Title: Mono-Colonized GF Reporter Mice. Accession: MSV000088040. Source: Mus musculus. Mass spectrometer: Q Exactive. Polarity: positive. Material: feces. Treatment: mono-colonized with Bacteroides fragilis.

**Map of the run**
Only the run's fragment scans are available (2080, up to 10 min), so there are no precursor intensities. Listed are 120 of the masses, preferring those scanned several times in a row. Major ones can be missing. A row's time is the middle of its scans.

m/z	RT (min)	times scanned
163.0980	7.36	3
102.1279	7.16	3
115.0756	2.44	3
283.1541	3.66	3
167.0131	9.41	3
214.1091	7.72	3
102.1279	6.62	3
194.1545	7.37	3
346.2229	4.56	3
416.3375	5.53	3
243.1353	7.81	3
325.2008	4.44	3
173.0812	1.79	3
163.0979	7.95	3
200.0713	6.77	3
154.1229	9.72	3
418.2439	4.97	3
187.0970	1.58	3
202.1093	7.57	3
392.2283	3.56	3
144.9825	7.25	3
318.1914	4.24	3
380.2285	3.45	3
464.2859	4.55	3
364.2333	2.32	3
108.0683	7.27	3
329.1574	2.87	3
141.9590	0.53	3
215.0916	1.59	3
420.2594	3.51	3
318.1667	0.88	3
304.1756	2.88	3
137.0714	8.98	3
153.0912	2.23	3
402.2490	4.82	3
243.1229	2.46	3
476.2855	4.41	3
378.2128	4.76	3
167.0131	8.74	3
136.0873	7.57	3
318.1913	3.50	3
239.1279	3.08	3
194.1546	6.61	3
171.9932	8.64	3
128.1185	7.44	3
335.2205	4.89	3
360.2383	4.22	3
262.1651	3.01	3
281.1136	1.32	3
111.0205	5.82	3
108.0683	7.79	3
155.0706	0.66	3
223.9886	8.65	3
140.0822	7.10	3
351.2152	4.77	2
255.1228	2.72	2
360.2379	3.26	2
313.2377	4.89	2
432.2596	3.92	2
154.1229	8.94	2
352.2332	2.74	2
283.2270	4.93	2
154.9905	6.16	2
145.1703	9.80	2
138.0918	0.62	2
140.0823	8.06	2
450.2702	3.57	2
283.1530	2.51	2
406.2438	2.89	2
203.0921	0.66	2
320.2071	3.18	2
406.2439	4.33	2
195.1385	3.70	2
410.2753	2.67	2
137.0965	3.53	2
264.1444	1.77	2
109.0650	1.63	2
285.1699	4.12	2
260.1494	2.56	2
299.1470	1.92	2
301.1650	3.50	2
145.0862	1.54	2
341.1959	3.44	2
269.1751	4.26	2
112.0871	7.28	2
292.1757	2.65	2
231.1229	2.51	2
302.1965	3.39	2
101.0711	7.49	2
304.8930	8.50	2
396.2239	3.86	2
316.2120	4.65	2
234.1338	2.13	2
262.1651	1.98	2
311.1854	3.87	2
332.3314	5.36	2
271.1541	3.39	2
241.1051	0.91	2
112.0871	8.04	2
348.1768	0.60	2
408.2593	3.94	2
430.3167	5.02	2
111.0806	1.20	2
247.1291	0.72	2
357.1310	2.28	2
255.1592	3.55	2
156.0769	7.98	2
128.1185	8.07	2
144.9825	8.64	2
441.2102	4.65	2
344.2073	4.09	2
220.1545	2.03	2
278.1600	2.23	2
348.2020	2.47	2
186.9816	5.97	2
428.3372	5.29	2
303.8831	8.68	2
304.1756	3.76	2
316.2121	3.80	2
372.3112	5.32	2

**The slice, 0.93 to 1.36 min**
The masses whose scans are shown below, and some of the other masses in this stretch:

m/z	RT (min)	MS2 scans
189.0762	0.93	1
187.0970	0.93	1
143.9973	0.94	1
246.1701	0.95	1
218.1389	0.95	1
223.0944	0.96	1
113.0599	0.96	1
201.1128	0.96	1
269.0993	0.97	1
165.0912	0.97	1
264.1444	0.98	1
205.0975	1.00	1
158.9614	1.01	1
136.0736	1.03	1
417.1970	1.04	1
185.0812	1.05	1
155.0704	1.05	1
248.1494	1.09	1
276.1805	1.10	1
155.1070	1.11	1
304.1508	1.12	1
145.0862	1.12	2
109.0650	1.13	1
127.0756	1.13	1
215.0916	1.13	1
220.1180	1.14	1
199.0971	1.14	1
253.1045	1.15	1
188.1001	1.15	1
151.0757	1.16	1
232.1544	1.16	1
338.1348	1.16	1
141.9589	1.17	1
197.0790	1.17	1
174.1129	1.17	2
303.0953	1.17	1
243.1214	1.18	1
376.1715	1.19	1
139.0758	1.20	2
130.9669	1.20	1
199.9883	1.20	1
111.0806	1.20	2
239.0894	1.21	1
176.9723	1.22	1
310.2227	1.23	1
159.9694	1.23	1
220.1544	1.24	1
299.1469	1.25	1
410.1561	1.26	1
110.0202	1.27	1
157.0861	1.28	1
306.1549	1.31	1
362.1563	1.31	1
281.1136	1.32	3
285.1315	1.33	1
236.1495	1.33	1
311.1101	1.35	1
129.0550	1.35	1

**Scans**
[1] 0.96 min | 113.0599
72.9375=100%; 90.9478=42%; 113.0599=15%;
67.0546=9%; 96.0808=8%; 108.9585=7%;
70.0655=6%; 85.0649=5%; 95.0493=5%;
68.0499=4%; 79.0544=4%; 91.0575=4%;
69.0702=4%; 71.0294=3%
C6H9O2+; most likely C6H8O2 as [M+H]+. No structure assigned. Some main peaks are unassigned, so the spectrum may be mixed.

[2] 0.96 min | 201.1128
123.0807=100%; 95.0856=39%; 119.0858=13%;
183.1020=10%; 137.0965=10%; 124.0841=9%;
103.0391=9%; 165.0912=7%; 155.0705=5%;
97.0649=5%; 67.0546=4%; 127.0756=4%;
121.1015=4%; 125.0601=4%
C10H17O4+; most likely C10H16O4 as [M+H]+. No structure assigned. (p = 0.75).
Annotated peaks: 183.1020 = C10H15O3+; 165.0912 = C10H13O2+; 155.0705 = C8H11O3+; 127.0756 = C7H11O2+; 119.0858 = C9H11+; 103.0391 = C4H7O3+; 97.0649 = C6H9O+; 95.0856 = C7H11+; 67.0546 = C5H7+

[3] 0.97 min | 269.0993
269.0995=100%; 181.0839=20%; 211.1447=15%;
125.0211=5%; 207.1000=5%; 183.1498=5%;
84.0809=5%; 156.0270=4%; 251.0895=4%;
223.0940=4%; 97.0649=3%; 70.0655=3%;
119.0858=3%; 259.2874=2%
Losses from the precursor: H2O to 251.0895, CH2O2 to 223.0940. Fragments with one fitting formula: 119.0858 C9H11+, 97.0649 C6H9O+, 84.0809 C5H10N+, 70.0655 C4H8N+. No confident formula. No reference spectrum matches.

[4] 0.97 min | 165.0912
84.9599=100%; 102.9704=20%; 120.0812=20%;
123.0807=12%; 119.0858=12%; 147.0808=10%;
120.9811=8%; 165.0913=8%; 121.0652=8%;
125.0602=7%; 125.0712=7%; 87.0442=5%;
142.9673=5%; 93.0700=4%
Losses from the precursor: H2O to 147.0808, CH2O2 to 119.0858. Fragments with one fitting formula: 125.0712 C6H9N2O+, 125.0602 C7H9O2+, 121.0652 C8H9O+, 120.0812 C8H10N+, 119.0858 C9H11+. No confident formula. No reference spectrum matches.

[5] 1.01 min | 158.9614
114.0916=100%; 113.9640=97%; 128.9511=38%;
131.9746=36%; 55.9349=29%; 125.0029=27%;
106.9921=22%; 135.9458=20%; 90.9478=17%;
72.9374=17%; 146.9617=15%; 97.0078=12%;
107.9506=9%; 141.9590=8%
Reads as salt cluster ion. (p = 0.80)

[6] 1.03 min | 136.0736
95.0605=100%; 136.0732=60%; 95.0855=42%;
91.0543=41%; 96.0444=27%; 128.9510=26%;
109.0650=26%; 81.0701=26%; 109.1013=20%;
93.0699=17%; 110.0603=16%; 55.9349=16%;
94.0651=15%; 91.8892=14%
Fragments with one fitting formula: 95.0605 C5H7N2+, 94.0651 C6H8N+, 81.0701 C6H9+. No confident formula. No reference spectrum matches.

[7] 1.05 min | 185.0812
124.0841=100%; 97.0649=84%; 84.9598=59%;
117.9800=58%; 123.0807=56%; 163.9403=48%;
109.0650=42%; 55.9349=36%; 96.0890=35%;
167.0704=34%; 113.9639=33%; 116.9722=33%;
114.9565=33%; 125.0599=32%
C9H13O4+; most likely C9H12O4 as [M+H]+. No structure assigned. Some main peaks are unassigned, so the spectrum may be mixed.

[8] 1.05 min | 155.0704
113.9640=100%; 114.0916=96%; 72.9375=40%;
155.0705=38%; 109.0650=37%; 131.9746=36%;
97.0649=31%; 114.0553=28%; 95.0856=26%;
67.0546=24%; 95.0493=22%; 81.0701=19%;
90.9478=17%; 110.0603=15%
Tentative composition C8H11O3+. Some main peaks are unassigned, so the spectrum may be mixed.

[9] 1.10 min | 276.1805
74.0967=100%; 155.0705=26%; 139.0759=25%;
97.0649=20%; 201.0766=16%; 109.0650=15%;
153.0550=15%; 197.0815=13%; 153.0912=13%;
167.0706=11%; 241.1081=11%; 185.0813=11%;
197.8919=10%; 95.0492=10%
Tentative composition C13H26NO5+. This scan alone may not settle the call. (p = 0.70).
Annotated peaks: 139.0759 = C8H11O2+; 109.0650 = C7H9O+; 97.0649 = C6H9O+; 95.0492 = C6H7O+; 74.0967 = C4H12N+

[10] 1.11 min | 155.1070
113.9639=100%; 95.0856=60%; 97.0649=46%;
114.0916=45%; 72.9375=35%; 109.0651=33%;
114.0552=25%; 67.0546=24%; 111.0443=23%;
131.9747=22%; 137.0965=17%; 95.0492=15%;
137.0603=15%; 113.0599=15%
C9H15O2+; most likely C9H14O2 as [M+H]+. No structure assigned. (p = 0.90).
Annotated peaks: 113.0599 = C6H9O2+; 111.0443 = C6H7O2+; 109.0651 = C7H9O+; 97.0649 = C6H9O+; 95.0856 = C7H11+; 95.0492 = C6H7O+; 67.0546 = C5H7+

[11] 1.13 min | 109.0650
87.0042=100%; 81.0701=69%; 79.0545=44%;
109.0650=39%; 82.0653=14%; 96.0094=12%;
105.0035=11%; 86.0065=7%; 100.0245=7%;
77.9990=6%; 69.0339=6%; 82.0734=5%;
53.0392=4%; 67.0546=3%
The ion is C7H9O+. Another ion of the same compound would help confirm this.

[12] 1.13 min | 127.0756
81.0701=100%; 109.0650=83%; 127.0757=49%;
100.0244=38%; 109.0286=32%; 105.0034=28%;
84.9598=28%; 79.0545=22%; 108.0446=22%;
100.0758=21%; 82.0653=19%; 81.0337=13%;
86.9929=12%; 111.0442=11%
C7H11O2+; most likely C7H10O2 as [M+H]+. No structure assigned. (p = 0.86).
Annotated peaks: 127.0757 = C7H11O2+ (precursor); 111.0442 = C6H7O2+; 109.0650 = C7H9O+; 81.0701 = C6H9+; 81.0337 = C5H5O+; 79.0545 = C6H7+

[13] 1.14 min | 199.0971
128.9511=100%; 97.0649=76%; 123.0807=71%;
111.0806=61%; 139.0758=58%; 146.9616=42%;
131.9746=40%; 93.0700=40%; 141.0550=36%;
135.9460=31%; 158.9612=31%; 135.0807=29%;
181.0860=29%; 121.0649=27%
Tentative composition C10H15O4+. (p = 0.55).
Annotated peaks: 181.0860 = C10H13O3+; 141.0550 = C7H9O3+; 139.0758 = C8H11O2+; 135.0807 = C9H11O+; 121.0649 = C8H9O+; 111.0806 = C7H11O+; 97.0649 = C6H9O+; 93.0700 = C7H9+

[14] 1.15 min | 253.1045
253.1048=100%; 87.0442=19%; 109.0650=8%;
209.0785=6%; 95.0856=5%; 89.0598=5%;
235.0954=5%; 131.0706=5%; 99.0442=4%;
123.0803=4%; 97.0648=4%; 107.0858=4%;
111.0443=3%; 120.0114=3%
Fragments with one fitting formula: 131.0706 C6H11O3+, 111.0443 C6H7O2+, 109.0650 C7H9O+, 107.0858 C8H11+, 99.0442 C5H7O2+, 97.0648 C6H9O+, 95.0856 C7H11+, 89.0598 C4H9O2+, 87.0442 C4H7O2+. No confident formula. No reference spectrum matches.

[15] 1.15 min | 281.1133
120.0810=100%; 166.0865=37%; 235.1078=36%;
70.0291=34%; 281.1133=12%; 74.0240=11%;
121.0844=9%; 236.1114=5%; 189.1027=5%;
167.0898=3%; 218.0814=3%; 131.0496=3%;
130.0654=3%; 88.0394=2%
[M+H]+ of C13H16N2O5; best candidate, uncertain: beta-aspartyl-phenylalanine, NC(CC(=O)NC(Cc1ccccc1)C(=O)O)C(=O)O. (p = 0.62).
Structure candidates for C13H16N2O5 [M+H]+, most likely first: beta-aspartyl-phenylalanine, NC(CC(=O)NC(Cc1ccccc1)C(=O)O)C(=O)O (0.62); Asp-Phe, NC(CC(=O)O)C(=O)NC(Cc1ccccc1)C(=O)O (0.05); other (0.33)
Annotated peaks: 281.1133 = C13H17N2O5+ (precursor); 235.1078 = C12H15N2O3+; 189.1027 = C11H13N2O+; 166.0865 = C9H12NO2+; 120.0810 = C8H10N+; 74.0240 = C2H4NO2+; 70.0291 = C3H4NO+

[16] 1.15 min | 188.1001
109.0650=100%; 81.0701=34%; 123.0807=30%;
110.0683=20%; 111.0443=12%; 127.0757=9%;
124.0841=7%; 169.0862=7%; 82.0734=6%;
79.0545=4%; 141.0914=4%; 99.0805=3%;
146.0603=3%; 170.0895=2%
C9H15O4+; most likely C9H14O4 as [M+H]+. No structure assigned. The selected precursor is its M+1 isotope peak. (p = 0.83)

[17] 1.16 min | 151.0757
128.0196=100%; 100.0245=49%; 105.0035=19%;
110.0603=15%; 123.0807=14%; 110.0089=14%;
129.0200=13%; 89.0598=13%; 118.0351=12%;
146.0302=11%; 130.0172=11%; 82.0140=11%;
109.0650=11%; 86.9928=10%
Tentative composition C9H11O2+. This scan alone may not settle the call. Some main peaks are unassigned, so the spectrum may be mixed.

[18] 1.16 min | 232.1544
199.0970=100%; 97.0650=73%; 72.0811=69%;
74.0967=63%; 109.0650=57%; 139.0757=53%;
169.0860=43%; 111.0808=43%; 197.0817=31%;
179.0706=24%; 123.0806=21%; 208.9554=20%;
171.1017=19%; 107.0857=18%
Tentative composition C11H22NO4+. (p = 0.78).
Annotated peaks: 171.1017 = C9H15O3+; 169.0860 = C9H13O3+; 139.0757 = C8H11O2+; 111.0808 = C7H11O+; 109.0650 = C7H9O+; 107.0857 = C8H11+; 97.0650 = C6H9O+

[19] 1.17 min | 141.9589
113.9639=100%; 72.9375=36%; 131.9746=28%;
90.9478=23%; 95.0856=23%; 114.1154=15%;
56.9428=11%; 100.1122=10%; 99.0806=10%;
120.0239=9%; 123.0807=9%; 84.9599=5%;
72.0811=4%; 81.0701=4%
Reads as inorganic or metal-containing ion. (p = 0.80)

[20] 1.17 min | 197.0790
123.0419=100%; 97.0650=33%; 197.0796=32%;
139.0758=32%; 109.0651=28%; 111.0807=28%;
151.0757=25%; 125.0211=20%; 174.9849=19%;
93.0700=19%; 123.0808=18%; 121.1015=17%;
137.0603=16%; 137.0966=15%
Tentative composition C8H14NaO4+. The call may need more than this one scan. (p = 0.73).
Annotated peaks: 197.0796 = C8H14NaO4+ (precursor); 139.0758 = C8H11O2+; 137.0603 = C8H9O2+; 125.0211 = C4H6NaO3+; 123.0419 = C5H8NaO2+; 111.0807 = C7H11O+; 109.0651 = C7H9O+; 97.0650 = C6H9O+; 93.0700 = C7H9+

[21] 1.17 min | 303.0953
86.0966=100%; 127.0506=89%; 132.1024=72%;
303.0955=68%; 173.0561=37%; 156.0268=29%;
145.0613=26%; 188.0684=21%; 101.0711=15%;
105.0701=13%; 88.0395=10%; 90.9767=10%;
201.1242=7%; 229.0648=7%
Tentatively Asp-Phe, NC(CC(=O)O)C(=O)NC(Cc1ccccc1)C(=O)O or a related isomer (C13H16N2O5, [M+Na]+). (p = 0.64). Class: Carboxylic acids and derivatives.
Annotated peaks: 303.0955 = C13H16N2NaO5+ (precursor); 188.0684 = C9H11NNaO2+; 173.0561 = C6H9N2O4+; 156.0268 = C4H7NNaO4+; 145.0613 = C5H9N2O3+; 127.0506 = C5H7N2O2+; 105.0701 = C8H9+; 101.0711 = C4H9N2O+; 88.0395 = C3H6NO2+; 86.0966 = C5H12N+

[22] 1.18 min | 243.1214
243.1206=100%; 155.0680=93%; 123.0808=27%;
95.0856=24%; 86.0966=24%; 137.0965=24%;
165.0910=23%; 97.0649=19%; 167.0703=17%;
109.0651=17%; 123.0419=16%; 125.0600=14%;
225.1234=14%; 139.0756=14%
Fragments with one fitting formula: 125.0600 C7H9O2+, 109.0651 C7H9O+, 97.0649 C6H9O+, 95.0856 C7H11+, 86.0966 C5H12N+. No confident formula. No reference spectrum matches.

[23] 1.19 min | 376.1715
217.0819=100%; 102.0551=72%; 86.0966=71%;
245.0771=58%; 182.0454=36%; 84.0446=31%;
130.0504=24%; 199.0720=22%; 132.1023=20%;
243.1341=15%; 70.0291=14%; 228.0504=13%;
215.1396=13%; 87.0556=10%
C15H26N3O8+; most likely C15H25N3O8 as [M+H]+. No structure assigned. (p = 0.97).
Structure candidates for C15H25N3O8 [M+H]+, most likely first: Asp-Glu-Ile, CCC(C)C(NC(=O)C(CCC(=O)O)NC(=O)C(N)CC(=O)O)C(=O)O (0.09); Asp-Glu-Leu, CC(C)CC(NC(=O)C(CCC(=O)O)NC(=O)C(N)CC(=O)O)C(=O)O (0.08); other (0.83)
Annotated peaks: 245.0771 = C9H13N2O6+; 243.1341 = C11H19N2O4+; 228.0504 = C9H10NO6+; 217.0819 = C8H13N2O5+; 215.1396 = C10H19N2O3+; 199.0720 = C8H11N2O4+; 182.0454 = C8H8NO4+; 132.1023 = C6H14NO2+; 130.0504 = C5H8NO3+; 102.0551 = C4H8NO2+; 87.0556 = C3H7N2O+; 86.0966 = C5H12N+; 84.0446 = C4H6NO+; 70.0291 = C3H4NO+

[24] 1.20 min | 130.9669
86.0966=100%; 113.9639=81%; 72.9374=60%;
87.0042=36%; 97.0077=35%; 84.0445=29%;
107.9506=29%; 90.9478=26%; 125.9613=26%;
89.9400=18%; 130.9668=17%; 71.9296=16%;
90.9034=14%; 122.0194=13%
Reads as iron adduct ion (FeC2H5NO2+). (p = 0.97)

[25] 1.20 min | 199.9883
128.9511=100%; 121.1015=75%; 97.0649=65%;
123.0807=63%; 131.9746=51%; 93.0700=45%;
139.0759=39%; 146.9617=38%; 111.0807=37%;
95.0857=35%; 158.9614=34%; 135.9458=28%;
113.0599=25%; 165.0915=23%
Reads as iron adduct ion (FeC5H8N2O3+). (p = 0.96)

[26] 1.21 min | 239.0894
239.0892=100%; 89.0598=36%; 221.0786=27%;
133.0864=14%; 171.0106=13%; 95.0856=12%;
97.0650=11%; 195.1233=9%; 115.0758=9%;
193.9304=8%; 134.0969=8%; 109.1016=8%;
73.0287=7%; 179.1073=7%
Tentative composition C10H16NaO5+. This scan alone may not settle the call. (p = 0.69).
Annotated peaks: 239.0892 = C10H16NaO5+ (precursor); 221.0786 = C10H14NaO4+; 133.0864 = C6H13O3+; 115.0758 = C6H11O2+; 109.1016 = C8H13+; 97.0650 = C6H9O+; 95.0856 = C7H11+; 89.0598 = C4H9O2+; 73.0287 = C3H5O2+

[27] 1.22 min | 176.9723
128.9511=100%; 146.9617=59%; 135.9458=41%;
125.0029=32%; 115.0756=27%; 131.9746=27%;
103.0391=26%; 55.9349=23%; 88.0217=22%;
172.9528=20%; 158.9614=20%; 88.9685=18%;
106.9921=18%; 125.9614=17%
Reads as inorganic or metal-containing ion. (p = 0.80)

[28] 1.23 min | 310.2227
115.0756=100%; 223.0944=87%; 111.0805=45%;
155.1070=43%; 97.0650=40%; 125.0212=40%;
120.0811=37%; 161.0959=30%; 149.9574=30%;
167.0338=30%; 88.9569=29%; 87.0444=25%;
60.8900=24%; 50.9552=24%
Fragments with one fitting formula: 97.0650 C6H9O+, 87.0444 C4H7O2+. No confident formula. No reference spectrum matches.

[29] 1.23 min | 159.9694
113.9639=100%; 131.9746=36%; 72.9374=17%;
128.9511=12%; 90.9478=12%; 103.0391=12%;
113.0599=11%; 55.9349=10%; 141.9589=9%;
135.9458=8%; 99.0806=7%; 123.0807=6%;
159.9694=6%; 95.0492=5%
Reads as inorganic or metal-containing ion. (p = 0.80)

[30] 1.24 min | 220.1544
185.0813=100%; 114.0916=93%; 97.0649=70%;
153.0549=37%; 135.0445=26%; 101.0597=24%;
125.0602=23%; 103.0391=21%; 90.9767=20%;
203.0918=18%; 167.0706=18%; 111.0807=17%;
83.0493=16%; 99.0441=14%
Tentative composition C10H22NO4+. (p = 0.87).
Annotated peaks: 125.0602 = C7H9O2+; 114.0916 = C6H12NO+; 111.0807 = C7H11O+; 103.0391 = C4H7O3+; 101.0597 = C5H9O2+; 99.0441 = C5H7O2+; 97.0649 = C6H9O+; 83.0493 = C5H7O+

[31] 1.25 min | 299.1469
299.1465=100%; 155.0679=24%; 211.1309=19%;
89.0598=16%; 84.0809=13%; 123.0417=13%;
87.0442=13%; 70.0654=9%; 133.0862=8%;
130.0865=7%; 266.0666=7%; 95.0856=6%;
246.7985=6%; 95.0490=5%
Fragments with one fitting formula: 133.0862 C6H13O3+, 130.0865 C6H12NO2+, 95.0856 C7H11+, 95.0490 C6H7O+, 89.0598 C4H9O2+, 87.0442 C4H7O2+, 84.0809 C5H10N+, 70.0654 C4H8N+. No confident formula. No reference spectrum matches.

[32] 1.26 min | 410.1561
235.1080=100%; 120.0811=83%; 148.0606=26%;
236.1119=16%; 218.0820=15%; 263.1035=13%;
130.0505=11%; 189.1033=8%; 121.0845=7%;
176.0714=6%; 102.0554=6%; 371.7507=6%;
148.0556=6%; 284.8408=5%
Tentatively Asp-Phe-Glu, NC(CC(=O)O)C(=O)NC(Cc1ccccc1)C(=O)NC(CCC(=O)O)C(=O)O or a related isomer (C18H23N3O8, [M+H]+). (p = 0.60).
Annotated peaks: 263.1035 = C13H15N2O4+; 235.1080 = C12H15N2O3+; 218.0820 = C12H12NO3+; 189.1033 = C11H13N2O+; 176.0714 = C10H10NO2+; 148.0606 = C5H10NO4+; 130.0505 = C5H8NO3+; 120.0811 = C8H10N+; 102.0554 = C4H8NO2+

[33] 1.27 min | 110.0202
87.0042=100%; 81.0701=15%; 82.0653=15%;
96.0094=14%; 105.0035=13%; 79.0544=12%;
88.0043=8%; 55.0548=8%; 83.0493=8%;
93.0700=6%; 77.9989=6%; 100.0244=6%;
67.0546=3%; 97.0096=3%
Reads as inorganic or metal-containing ion. (p = 0.91)

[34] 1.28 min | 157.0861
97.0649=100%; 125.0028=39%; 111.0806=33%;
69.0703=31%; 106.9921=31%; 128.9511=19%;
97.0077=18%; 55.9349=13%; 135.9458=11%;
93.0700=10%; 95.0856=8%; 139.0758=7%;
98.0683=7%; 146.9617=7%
C8H13O3+; most likely C8H12O3 as [M+H]+. No structure assigned. (p = 0.75).
Annotated peaks: 139.0758 = C8H11O2+; 111.0806 = C7H11O+; 97.0649 = C6H9O+; 95.0856 = C7H11+; 93.0700 = C7H9+; 69.0703 = C5H9+

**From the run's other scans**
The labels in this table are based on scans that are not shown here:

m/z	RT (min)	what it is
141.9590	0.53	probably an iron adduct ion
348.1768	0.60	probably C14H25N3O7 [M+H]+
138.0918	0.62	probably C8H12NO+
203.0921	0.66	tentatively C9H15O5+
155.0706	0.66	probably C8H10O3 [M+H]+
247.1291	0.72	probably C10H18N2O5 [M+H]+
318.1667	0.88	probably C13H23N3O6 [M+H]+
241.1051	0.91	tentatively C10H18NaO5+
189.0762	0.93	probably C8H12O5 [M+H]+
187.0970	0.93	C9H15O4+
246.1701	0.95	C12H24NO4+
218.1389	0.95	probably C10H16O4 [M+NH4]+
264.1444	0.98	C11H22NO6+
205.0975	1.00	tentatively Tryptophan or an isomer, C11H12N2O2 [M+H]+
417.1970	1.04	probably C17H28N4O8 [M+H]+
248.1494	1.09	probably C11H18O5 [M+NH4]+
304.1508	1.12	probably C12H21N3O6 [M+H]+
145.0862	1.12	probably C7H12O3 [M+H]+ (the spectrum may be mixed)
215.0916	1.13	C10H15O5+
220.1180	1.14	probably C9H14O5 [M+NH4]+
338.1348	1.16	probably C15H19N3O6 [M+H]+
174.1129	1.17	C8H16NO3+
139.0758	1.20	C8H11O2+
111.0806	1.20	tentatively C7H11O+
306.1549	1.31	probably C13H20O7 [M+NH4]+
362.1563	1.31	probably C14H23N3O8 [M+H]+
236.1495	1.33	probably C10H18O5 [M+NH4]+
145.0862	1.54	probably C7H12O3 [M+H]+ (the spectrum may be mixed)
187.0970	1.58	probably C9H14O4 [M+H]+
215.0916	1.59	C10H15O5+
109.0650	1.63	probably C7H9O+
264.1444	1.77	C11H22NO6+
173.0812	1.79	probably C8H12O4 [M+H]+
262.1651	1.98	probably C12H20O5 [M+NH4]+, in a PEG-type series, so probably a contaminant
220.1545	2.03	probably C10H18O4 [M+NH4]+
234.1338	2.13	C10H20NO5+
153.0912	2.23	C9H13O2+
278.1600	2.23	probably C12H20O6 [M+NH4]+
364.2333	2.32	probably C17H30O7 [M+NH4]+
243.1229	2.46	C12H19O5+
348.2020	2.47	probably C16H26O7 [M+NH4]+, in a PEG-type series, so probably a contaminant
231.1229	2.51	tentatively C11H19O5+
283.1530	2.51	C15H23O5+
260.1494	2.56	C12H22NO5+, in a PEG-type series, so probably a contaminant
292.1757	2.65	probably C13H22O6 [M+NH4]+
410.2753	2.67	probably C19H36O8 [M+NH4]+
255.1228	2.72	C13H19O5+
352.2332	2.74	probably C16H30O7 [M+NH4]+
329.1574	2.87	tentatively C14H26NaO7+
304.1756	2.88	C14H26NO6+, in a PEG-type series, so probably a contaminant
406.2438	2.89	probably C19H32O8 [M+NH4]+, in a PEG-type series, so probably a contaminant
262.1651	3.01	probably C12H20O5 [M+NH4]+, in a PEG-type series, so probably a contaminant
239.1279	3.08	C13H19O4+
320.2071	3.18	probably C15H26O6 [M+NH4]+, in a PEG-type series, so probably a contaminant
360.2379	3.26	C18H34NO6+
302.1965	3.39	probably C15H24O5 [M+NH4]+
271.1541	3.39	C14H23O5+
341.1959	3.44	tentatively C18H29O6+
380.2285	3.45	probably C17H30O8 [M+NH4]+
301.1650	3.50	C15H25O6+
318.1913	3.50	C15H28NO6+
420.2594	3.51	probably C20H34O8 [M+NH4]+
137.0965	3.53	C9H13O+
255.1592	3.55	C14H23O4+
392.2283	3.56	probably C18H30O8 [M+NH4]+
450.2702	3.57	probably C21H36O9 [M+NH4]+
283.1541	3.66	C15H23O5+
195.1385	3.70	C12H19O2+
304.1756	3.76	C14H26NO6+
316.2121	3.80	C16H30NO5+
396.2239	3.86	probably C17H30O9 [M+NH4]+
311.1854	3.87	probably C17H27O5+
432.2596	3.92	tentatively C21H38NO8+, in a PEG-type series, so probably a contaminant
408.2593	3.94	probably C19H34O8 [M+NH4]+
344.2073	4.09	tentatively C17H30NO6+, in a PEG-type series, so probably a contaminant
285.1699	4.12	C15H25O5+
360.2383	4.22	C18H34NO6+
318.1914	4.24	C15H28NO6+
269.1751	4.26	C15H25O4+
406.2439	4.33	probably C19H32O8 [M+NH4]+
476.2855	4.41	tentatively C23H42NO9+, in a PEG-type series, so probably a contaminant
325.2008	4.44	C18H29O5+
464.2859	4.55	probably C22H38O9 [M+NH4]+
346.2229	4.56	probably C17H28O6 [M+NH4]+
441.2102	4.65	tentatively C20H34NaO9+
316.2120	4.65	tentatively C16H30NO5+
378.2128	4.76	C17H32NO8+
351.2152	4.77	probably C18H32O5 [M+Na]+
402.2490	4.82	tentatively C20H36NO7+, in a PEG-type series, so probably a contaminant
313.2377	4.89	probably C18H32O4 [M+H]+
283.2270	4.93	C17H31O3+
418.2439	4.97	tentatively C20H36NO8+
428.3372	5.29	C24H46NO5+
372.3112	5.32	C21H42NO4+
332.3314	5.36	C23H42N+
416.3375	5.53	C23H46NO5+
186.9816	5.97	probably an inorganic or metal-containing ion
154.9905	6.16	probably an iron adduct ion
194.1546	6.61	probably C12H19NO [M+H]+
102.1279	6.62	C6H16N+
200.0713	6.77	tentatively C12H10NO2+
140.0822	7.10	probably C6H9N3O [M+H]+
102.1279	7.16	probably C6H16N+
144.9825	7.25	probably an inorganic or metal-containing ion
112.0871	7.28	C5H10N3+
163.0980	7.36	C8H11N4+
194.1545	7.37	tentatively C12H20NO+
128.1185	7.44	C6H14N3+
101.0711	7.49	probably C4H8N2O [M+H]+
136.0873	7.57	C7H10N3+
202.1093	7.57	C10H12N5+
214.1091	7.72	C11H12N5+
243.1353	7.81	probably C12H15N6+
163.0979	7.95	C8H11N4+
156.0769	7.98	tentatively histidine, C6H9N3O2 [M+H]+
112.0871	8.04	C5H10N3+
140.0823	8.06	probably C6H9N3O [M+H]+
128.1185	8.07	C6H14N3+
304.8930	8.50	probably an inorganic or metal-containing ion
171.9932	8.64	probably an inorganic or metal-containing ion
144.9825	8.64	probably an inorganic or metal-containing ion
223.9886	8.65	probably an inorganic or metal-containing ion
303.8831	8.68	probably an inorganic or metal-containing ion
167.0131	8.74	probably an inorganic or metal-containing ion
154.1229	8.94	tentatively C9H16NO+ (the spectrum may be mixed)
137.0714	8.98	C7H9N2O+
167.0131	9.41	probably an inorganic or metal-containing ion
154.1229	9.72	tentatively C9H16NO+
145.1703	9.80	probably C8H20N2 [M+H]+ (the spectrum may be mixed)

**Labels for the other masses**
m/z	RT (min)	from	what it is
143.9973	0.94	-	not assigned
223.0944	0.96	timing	probably [M+Na]+ of the molecule that gives 218.1389 (C10H16O4)
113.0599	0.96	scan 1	probably C6H8O2 [M+H]+ (the spectrum may be mixed)
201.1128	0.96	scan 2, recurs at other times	probably C10H16O4 [M+H]+ (perhaps background, or a peak's tail)
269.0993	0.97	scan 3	not assigned
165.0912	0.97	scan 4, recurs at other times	not assigned (perhaps background, or a peak's tail)
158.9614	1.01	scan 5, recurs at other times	probably a salt cluster ion (perhaps background, or a peak's tail)
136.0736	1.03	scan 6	not assigned
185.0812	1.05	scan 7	probably C9H12O4 [M+H]+ (the spectrum may be mixed)
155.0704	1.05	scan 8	tentatively C8H11O3+ (the spectrum may be mixed)
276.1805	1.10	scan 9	tentatively C13H26NO5+
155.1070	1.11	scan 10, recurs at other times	probably C9H14O2 [M+H]+ (perhaps background, or a peak's tail)
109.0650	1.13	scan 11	probably C7H9O+
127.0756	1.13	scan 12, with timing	probably [M+H-H2O]+ of the molecule that gives 145.0862 (C7H12O3)
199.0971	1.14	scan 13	tentatively C10H15O4+
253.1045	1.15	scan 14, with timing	probably [M+Na]+ of the molecule that gives 248.1494 (C11H18O5)
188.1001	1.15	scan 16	perhaps an isotope peak of C9H15O4+
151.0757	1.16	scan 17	tentatively C9H11O2+ (the spectrum may be mixed)
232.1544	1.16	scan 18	tentatively C11H22NO4+
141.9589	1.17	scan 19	probably an inorganic or metal-containing ion
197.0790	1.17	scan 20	tentatively C8H14NaO4+
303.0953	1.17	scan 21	tentatively Asp-Phe or an isomer, C13H16N2O5 [M+Na]+
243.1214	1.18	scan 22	not assigned
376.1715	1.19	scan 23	probably C15H25N3O8 [M+H]+
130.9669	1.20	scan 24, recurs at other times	probably an iron adduct ion (perhaps background, or a peak's tail)
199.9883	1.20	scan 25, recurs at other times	probably an iron adduct ion (perhaps background, or a peak's tail)
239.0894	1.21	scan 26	tentatively C10H16NaO5+
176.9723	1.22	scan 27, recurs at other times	probably an inorganic or metal-containing ion (perhaps background, or a peak's tail)
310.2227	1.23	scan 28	not assigned
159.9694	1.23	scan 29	probably an inorganic or metal-containing ion
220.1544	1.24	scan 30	tentatively C10H22NO4+
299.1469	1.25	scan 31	not assigned
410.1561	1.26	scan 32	tentatively Asp-Phe-Glu or an isomer, C18H23N3O8 [M+H]+
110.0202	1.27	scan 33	probably an inorganic or metal-containing ion
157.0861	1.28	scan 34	probably C8H12O3 [M+H]+
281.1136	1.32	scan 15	tentatively beta-aspartyl-phenylalanine, C13H16N2O5 [M+H]+
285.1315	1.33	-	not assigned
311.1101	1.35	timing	probably [M+Na]+ of the molecule that gives 306.1549 (C13H20O7)
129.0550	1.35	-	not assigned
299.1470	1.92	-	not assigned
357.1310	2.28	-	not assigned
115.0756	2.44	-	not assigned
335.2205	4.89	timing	probably [M+Na]+ of the molecule that gives 313.2377 (C18H32O4)
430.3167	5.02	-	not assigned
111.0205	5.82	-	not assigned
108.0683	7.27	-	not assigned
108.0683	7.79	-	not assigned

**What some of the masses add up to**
- At 0.95 min, 2 masses probably come from one molecule, C10H16O4: 218.1389 [M+NH4]+ and 223.0944 [M+Na]+.
- At 1.09 min, 2 masses probably come from one molecule, C11H18O5: 248.1494 [M+NH4]+ and 253.1045 [M+Na]+.
- At 1.12 min, 2 masses probably come from one molecule, C7H12O3: 145.0862 [M+H]+ and 127.0756 [M+H-H2O]+.
- At 1.31 min, 2 masses probably come from one molecule, C13H20O7: 306.1549 [M+NH4]+ and 311.1101 [M+Na]+.
- At 4.89 min, 2 masses probably come from one molecule, C18H32O4: 313.2377 [M+H]+ and 335.2205 [M+Na]+.